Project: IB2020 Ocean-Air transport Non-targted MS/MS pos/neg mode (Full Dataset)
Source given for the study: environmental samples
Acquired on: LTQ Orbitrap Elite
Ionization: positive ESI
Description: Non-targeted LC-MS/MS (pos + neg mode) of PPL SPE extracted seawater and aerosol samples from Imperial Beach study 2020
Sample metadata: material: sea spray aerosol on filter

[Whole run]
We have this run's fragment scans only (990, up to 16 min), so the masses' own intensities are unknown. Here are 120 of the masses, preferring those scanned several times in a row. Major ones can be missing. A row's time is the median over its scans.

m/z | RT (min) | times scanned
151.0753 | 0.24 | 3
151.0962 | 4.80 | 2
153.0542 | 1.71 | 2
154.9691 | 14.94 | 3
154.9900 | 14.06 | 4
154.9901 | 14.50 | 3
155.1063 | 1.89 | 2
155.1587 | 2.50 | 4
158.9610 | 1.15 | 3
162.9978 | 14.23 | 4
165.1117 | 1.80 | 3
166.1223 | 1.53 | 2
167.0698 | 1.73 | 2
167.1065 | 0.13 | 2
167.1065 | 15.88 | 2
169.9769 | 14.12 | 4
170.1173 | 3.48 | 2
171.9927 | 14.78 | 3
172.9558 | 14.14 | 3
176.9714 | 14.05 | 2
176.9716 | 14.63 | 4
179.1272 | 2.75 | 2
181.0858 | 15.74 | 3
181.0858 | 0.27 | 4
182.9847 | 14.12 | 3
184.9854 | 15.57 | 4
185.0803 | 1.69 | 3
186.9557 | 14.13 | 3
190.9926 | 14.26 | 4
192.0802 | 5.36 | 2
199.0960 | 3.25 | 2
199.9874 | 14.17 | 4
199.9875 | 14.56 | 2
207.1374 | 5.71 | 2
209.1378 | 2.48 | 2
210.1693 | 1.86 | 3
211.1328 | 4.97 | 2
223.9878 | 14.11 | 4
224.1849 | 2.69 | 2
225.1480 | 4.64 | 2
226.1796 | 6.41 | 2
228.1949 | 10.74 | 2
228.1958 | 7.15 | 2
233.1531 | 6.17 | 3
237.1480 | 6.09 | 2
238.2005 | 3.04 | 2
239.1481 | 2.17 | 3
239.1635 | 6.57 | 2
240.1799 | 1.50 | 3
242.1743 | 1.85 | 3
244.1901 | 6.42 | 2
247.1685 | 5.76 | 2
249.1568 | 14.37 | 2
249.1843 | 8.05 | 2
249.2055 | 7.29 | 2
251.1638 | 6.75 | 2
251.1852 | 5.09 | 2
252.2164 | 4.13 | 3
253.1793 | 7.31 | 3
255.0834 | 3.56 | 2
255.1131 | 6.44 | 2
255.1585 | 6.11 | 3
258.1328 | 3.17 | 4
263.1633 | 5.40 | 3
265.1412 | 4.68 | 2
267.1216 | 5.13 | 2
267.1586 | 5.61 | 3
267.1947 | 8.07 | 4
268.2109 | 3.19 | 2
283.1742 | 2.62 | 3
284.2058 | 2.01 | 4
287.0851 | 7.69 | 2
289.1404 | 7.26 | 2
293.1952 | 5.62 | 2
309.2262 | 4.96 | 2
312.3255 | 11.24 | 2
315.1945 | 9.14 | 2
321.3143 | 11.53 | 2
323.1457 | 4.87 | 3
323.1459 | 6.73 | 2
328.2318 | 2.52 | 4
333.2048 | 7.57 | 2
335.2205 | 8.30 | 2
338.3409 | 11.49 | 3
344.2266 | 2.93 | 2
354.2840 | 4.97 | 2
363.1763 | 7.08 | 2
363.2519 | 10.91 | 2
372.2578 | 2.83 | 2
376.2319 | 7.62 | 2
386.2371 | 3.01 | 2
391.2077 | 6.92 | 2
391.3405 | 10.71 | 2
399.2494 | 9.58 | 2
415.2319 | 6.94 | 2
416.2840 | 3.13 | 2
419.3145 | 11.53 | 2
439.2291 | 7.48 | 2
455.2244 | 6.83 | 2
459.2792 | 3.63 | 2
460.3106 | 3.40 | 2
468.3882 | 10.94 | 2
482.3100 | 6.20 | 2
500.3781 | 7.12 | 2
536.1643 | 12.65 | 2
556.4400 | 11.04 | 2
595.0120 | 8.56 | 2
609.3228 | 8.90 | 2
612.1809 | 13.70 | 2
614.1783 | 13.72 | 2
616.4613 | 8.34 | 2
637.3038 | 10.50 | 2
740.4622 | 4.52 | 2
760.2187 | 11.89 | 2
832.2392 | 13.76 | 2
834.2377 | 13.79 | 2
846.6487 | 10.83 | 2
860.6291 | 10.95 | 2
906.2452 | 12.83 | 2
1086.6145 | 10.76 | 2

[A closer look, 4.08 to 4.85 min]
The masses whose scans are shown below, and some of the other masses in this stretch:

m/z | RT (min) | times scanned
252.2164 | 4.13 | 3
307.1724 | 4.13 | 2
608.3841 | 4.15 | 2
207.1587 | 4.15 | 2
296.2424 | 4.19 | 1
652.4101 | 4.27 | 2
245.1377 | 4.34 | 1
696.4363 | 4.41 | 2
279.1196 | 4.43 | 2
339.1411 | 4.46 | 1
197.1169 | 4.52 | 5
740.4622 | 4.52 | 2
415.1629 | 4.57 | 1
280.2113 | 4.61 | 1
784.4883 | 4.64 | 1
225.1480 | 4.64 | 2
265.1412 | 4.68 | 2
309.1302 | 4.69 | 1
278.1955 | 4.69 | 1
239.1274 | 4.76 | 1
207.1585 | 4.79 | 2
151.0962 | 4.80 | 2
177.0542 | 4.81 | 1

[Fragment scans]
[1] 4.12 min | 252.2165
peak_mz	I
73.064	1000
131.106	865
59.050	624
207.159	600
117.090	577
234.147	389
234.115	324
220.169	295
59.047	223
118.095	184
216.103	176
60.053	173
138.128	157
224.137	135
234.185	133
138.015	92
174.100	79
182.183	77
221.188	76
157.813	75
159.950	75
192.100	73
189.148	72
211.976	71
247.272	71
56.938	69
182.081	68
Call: C12H30NO4+; most likely C12H26O4 as [M+NH4]+. No structure assigned.
Fragment ions:
- m/z 59.050 C3H7O+
- m/z 73.064 C4H9O+
- m/z 117.090 C6H13O2+
- m/z 131.106 C7H15O2+
- m/z 189.148 C10H21O3+
- m/z 207.159 C10H23O4+ loss of C2H7N
Candidates for C12H26O4 [M+NH4]+, with the chance of each:
- 0.06 1-ethoxy-2-[2-(2-methoxypropoxy)propoxy]propane, CCOCC(C)OCC(C)OCC(C)OC
- 0.05 2-[2-(2-ethoxypropoxy)propoxy]-1-methoxypropane, CCOC(C)COC(C)COC(C)COC
- 0.89 none of these

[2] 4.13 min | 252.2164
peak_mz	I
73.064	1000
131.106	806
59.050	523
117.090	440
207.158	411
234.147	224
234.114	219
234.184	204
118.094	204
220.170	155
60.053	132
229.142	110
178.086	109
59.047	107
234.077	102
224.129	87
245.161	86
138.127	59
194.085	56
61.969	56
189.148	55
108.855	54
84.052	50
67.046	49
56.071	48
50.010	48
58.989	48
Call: C12H30NO4+; most likely C12H26O4 as [M+NH4]+. No structure assigned.
Fragment ions:
- m/z 59.050 C3H7O+
- m/z 73.064 C4H9O+
- m/z 117.090 C6H13O2+
- m/z 131.106 C7H15O2+
- m/z 189.148 C10H21O3+
- m/z 207.158 C10H23O4+ loss of C2H7N
Candidates for C12H26O4 [M+NH4]+, with the chance of each:
- 0.06 1-ethoxy-2-[2-(2-methoxypropoxy)propoxy]propane, CCOCC(C)OCC(C)OCC(C)OC
- 0.05 2-[2-(2-ethoxypropoxy)propoxy]-1-methoxypropane, CCOC(C)COC(C)COC(C)COC
- 0.89 none of these

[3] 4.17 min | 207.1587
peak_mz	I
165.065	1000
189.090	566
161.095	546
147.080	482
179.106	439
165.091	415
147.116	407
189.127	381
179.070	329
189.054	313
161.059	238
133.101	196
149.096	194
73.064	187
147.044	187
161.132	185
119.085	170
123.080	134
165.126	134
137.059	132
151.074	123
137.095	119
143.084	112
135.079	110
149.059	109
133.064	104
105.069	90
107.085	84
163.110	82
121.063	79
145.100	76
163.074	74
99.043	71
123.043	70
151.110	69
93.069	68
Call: The ion is C10H23O4+. A better scan would help confirm this.

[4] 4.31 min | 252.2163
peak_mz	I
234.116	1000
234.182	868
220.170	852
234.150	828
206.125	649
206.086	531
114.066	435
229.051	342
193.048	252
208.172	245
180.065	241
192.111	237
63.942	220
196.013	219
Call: Best ion formula, uncertain: C12H30NO4+. A better scan would help confirm this.

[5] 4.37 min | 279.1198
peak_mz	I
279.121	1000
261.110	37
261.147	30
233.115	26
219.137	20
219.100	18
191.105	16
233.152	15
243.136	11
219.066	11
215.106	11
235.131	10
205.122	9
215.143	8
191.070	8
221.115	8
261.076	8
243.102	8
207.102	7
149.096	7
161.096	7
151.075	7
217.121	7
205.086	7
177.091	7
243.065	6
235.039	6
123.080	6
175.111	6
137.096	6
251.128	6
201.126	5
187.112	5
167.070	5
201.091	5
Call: Best ion formula, uncertain: C13H20NaO5+. A better scan would help confirm this.

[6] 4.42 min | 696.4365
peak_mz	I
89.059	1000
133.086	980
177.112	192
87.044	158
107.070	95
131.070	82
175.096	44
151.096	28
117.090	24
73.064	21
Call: Likely HO-PEG15-OH, OCCOCCOCCOCCOCCOCCOCCOCCOCCOCCOCCOCCOCCOCCOCCO (C30H62O16, [M+NH4]+). Class: Organooxygen compounds.
Fragment ions:
- m/z 87.044 C4H7O2+
- m/z 89.059 C4H9O2+ from *CCOCCO
- m/z 107.070 C4H11O3+ from *OCCOCCO
- m/z 131.070 C6H11O3+
- m/z 133.086 C6H13O3+ from *CCOCCOCCO
- m/z 175.096 C8H15O4+
- m/z 177.112 C8H17O4+ from *CCOCCOCCOCCO
Candidates for C30H62O16 [M+NH4]+, with the chance of each:
- 0.89 HO-PEG15-OH, OCCOCCOCCOCCOCCOCCOCCOCCOCCOCCOCCOCCOCCOCCOCCO
- 0.11 none of these

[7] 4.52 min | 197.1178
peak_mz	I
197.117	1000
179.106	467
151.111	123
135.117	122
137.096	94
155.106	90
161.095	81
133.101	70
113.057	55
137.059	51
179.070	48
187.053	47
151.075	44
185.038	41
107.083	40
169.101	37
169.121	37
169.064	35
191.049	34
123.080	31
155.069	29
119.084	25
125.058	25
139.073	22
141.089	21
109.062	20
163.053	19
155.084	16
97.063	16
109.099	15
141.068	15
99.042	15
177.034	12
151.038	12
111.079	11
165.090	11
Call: Mass differences fit H2O to 179.106, C2H2O to 155.106, CH2O2 to 151.111, C2H4O2 to 137.096. Small ions: 169.121 C10H17O2+, 169.101 C13H13+, 155.106 C9H15O2+, 151.111 C10H15O+, 151.075 C9H11O2+, 137.096 C9H13O+, 137.059 C8H9O2+, 135.117 C10H15+, 133.101 C10H13+, 123.080 C8H11O+.

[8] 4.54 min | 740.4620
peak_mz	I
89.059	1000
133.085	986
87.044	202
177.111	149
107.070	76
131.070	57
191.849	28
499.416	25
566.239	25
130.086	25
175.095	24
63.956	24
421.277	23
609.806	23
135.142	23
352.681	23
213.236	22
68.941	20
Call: Likely HO-PEG16-OH, OCCOCCOCCOCCOCCOCCOCCOCCOCCOCCOCCOCCOCCOCCOCCOCCO (C32H66O17, [M+NH4]+). Class: Organooxygen compounds.
Fragment ions:
- m/z 87.044 C4H7O2+
- m/z 89.059 C4H9O2+ from *CCOCCO
- m/z 107.070 C4H11O3+ from *OCCOCCO
- m/z 131.070 C6H11O3+
- m/z 133.085 C6H13O3+ from *CCOCCOCCO
- m/z 177.111 C8H17O4+ from *CCOCCOCCOCCO
Candidates for C32H66O17 [M+NH4]+, with the chance of each:
- 0.83 HO-PEG16-OH, OCCOCCOCCOCCOCCOCCOCCOCCOCCOCCOCCOCCOCCOCCOCCOCCO
- 0.17 none of these

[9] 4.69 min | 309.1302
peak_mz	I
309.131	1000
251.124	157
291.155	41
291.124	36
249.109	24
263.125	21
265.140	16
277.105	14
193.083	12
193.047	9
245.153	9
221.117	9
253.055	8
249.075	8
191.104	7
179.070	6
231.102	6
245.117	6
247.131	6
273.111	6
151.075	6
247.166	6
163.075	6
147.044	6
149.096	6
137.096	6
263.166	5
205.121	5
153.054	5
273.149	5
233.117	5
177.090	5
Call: C14H22NaO6+; most likely C14H22O6 as [M+Na]+. No structure assigned.
Fragment ions:
- m/z 191.104 C10H16NaO2+ loss of C4H6O4
- m/z 193.083 C9H14NaO3+ loss of C5H8O3
- m/z 221.117 C13H17O3+
- m/z 249.109 C12H18NaO4+ loss of C2H4O2
- m/z 251.124 C12H20NaO4+ loss of C2H2O2
- m/z 263.125 C13H20NaO4+ loss of CH2O2
- m/z 265.140 C13H22NaO4+ loss of CO2
- m/z 277.105 C13H18NaO5+ loss of CH4O
- m/z 309.131 C14H22NaO6+ (precursor)

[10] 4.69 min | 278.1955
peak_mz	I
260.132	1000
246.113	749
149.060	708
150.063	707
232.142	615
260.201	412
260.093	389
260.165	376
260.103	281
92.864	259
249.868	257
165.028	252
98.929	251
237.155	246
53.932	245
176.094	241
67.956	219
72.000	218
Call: Best ion formula, uncertain: C13H28NO5+. This spectrum alone may not be enough to confirm it.

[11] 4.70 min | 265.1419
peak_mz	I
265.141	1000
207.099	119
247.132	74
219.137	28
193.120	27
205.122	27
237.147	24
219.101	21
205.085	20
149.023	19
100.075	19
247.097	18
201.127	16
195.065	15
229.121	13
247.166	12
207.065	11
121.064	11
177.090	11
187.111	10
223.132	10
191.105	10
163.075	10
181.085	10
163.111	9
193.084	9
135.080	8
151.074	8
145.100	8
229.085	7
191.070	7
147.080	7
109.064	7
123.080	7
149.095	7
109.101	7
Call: Mass differences fit H2O to 247.132, CO to 237.147, CH2O2 to 219.137, C2H4O2 to 205.122. Small ions: 163.111 C11H15O+, 149.095 C10H13O+, 145.100 C11H13+, 135.080 C9H11O+, 123.080 C8H11O+, 121.064 C8H9O+, 109.101 C8H13+, 109.064 C7H9O+, 100.075 C5H10NO+.

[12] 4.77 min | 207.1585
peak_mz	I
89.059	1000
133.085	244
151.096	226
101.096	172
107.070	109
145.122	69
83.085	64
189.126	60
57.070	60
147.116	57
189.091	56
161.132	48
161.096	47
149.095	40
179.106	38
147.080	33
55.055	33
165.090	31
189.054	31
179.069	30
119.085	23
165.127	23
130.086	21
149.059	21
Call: Tentatively Triethylene glycol monobutyl ether, CCCCOCCOCCOCCO (C10H22O4, [M+H]+).
Fragment ions:
- m/z 57.070 C4H9+ loss of C6H14O4
- m/z 83.085 C6H11+
- m/z 89.059 C4H9O2+ loss of C6H14O2
- m/z 101.096 C6H13O+ loss of C4H10O3
- m/z 107.070 C4H11O3+ loss of C6H12O
- m/z 133.085 C6H13O3+ loss of C4H10O
- m/z 145.122 C8H17O2+ loss of C2H6O2
- m/z 151.096 C6H15O4+ loss of C4H8
Candidates for C10H22O4 [M+H]+, with the chance of each:
- 0.64 Triethylene glycol monobutyl ether, CCCCOCCOCCOCCO
- 0.36 none of these

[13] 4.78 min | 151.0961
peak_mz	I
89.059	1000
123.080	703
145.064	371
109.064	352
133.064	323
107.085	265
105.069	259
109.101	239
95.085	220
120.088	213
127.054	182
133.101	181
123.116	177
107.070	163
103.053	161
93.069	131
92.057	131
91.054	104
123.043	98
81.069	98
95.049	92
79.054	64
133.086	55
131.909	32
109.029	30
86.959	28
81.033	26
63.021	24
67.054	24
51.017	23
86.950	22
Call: The ion is C6H15O4+. Possibly formed in the source.

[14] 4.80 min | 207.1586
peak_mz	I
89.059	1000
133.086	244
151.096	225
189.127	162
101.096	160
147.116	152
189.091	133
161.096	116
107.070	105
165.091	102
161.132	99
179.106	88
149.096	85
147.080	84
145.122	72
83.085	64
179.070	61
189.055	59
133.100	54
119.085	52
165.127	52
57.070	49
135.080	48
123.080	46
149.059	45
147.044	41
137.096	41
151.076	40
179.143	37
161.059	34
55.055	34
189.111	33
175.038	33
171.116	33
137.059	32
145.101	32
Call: Tentatively Triethylene glycol monobutyl ether, CCCCOCCOCCOCCO (C10H22O4, [M+H]+). Class: Organooxygen compounds.
Fragment ions:
- m/z 57.070 C4H9+ loss of C6H14O4
- m/z 83.085 C6H11+
- m/z 89.059 C4H9O2+ loss of C6H14O2
- m/z 101.096 C6H13O+ loss of C4H10O3
- m/z 107.070 C4H11O3+ loss of C6H12O
- m/z 119.085 C9H11+
- m/z 123.080 C8H11O+
- m/z 133.086 C6H13O3+ loss of C4H10O
- m/z 137.096 C9H13O+
- m/z 145.122 C8H17O2+ loss of C2H6O2
- m/z 151.096 C6H15O4+ loss of C4H8
Candidates for C10H22O4 [M+H]+, with the chance of each:
- 0.64 Triethylene glycol monobutyl ether, CCCCOCCOCCOCCO
- 0.36 none of these

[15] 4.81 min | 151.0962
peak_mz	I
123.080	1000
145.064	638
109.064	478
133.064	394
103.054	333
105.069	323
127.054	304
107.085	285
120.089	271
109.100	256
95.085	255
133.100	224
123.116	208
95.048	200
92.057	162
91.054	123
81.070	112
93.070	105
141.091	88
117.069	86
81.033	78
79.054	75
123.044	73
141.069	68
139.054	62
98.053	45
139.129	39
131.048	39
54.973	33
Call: The ion is C6H15O4+. A better scan would help confirm this.

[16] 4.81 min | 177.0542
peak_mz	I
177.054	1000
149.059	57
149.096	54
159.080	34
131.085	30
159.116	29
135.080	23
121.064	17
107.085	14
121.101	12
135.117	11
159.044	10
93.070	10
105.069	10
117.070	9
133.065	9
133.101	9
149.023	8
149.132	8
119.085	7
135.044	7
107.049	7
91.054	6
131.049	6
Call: Best ion formula, uncertain: C10H9O3+. This spectrum alone may not be enough to confirm it.

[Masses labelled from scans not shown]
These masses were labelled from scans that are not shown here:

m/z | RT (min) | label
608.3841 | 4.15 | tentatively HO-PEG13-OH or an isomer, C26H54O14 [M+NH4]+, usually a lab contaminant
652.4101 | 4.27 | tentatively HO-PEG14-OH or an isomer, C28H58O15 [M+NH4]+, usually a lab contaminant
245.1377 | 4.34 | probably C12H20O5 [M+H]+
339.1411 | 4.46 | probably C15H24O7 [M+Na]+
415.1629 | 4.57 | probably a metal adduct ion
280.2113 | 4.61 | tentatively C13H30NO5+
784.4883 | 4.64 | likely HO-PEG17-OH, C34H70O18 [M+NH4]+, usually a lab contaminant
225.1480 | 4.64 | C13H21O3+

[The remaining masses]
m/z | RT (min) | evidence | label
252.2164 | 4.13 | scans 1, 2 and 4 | probably C12H26O4 [M+NH4]+
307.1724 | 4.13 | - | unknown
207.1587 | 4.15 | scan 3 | probably C10H23O4+
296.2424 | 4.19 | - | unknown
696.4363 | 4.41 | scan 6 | likely HO-PEG15-OH, C30H62O16 [M+NH4]+, usually a lab contaminant
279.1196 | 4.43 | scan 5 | tentatively C13H20NaO5+
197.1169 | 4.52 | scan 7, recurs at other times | unknown (perhaps background, or a peak's tail)
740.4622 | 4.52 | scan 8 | likely HO-PEG16-OH, C32H66O17 [M+NH4]+, usually a lab contaminant
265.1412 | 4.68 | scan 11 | unknown
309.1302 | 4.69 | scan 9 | probably C14H22O6 [M+Na]+
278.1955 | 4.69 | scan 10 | tentatively C13H28NO5+
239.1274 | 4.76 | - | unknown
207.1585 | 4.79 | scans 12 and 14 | tentatively Triethylene glycol monobutyl ether, C10H22O4 [M+H]+, usually a lab contaminant
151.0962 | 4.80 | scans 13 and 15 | probably C6H15O4+
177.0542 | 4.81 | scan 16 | tentatively C10H9O3+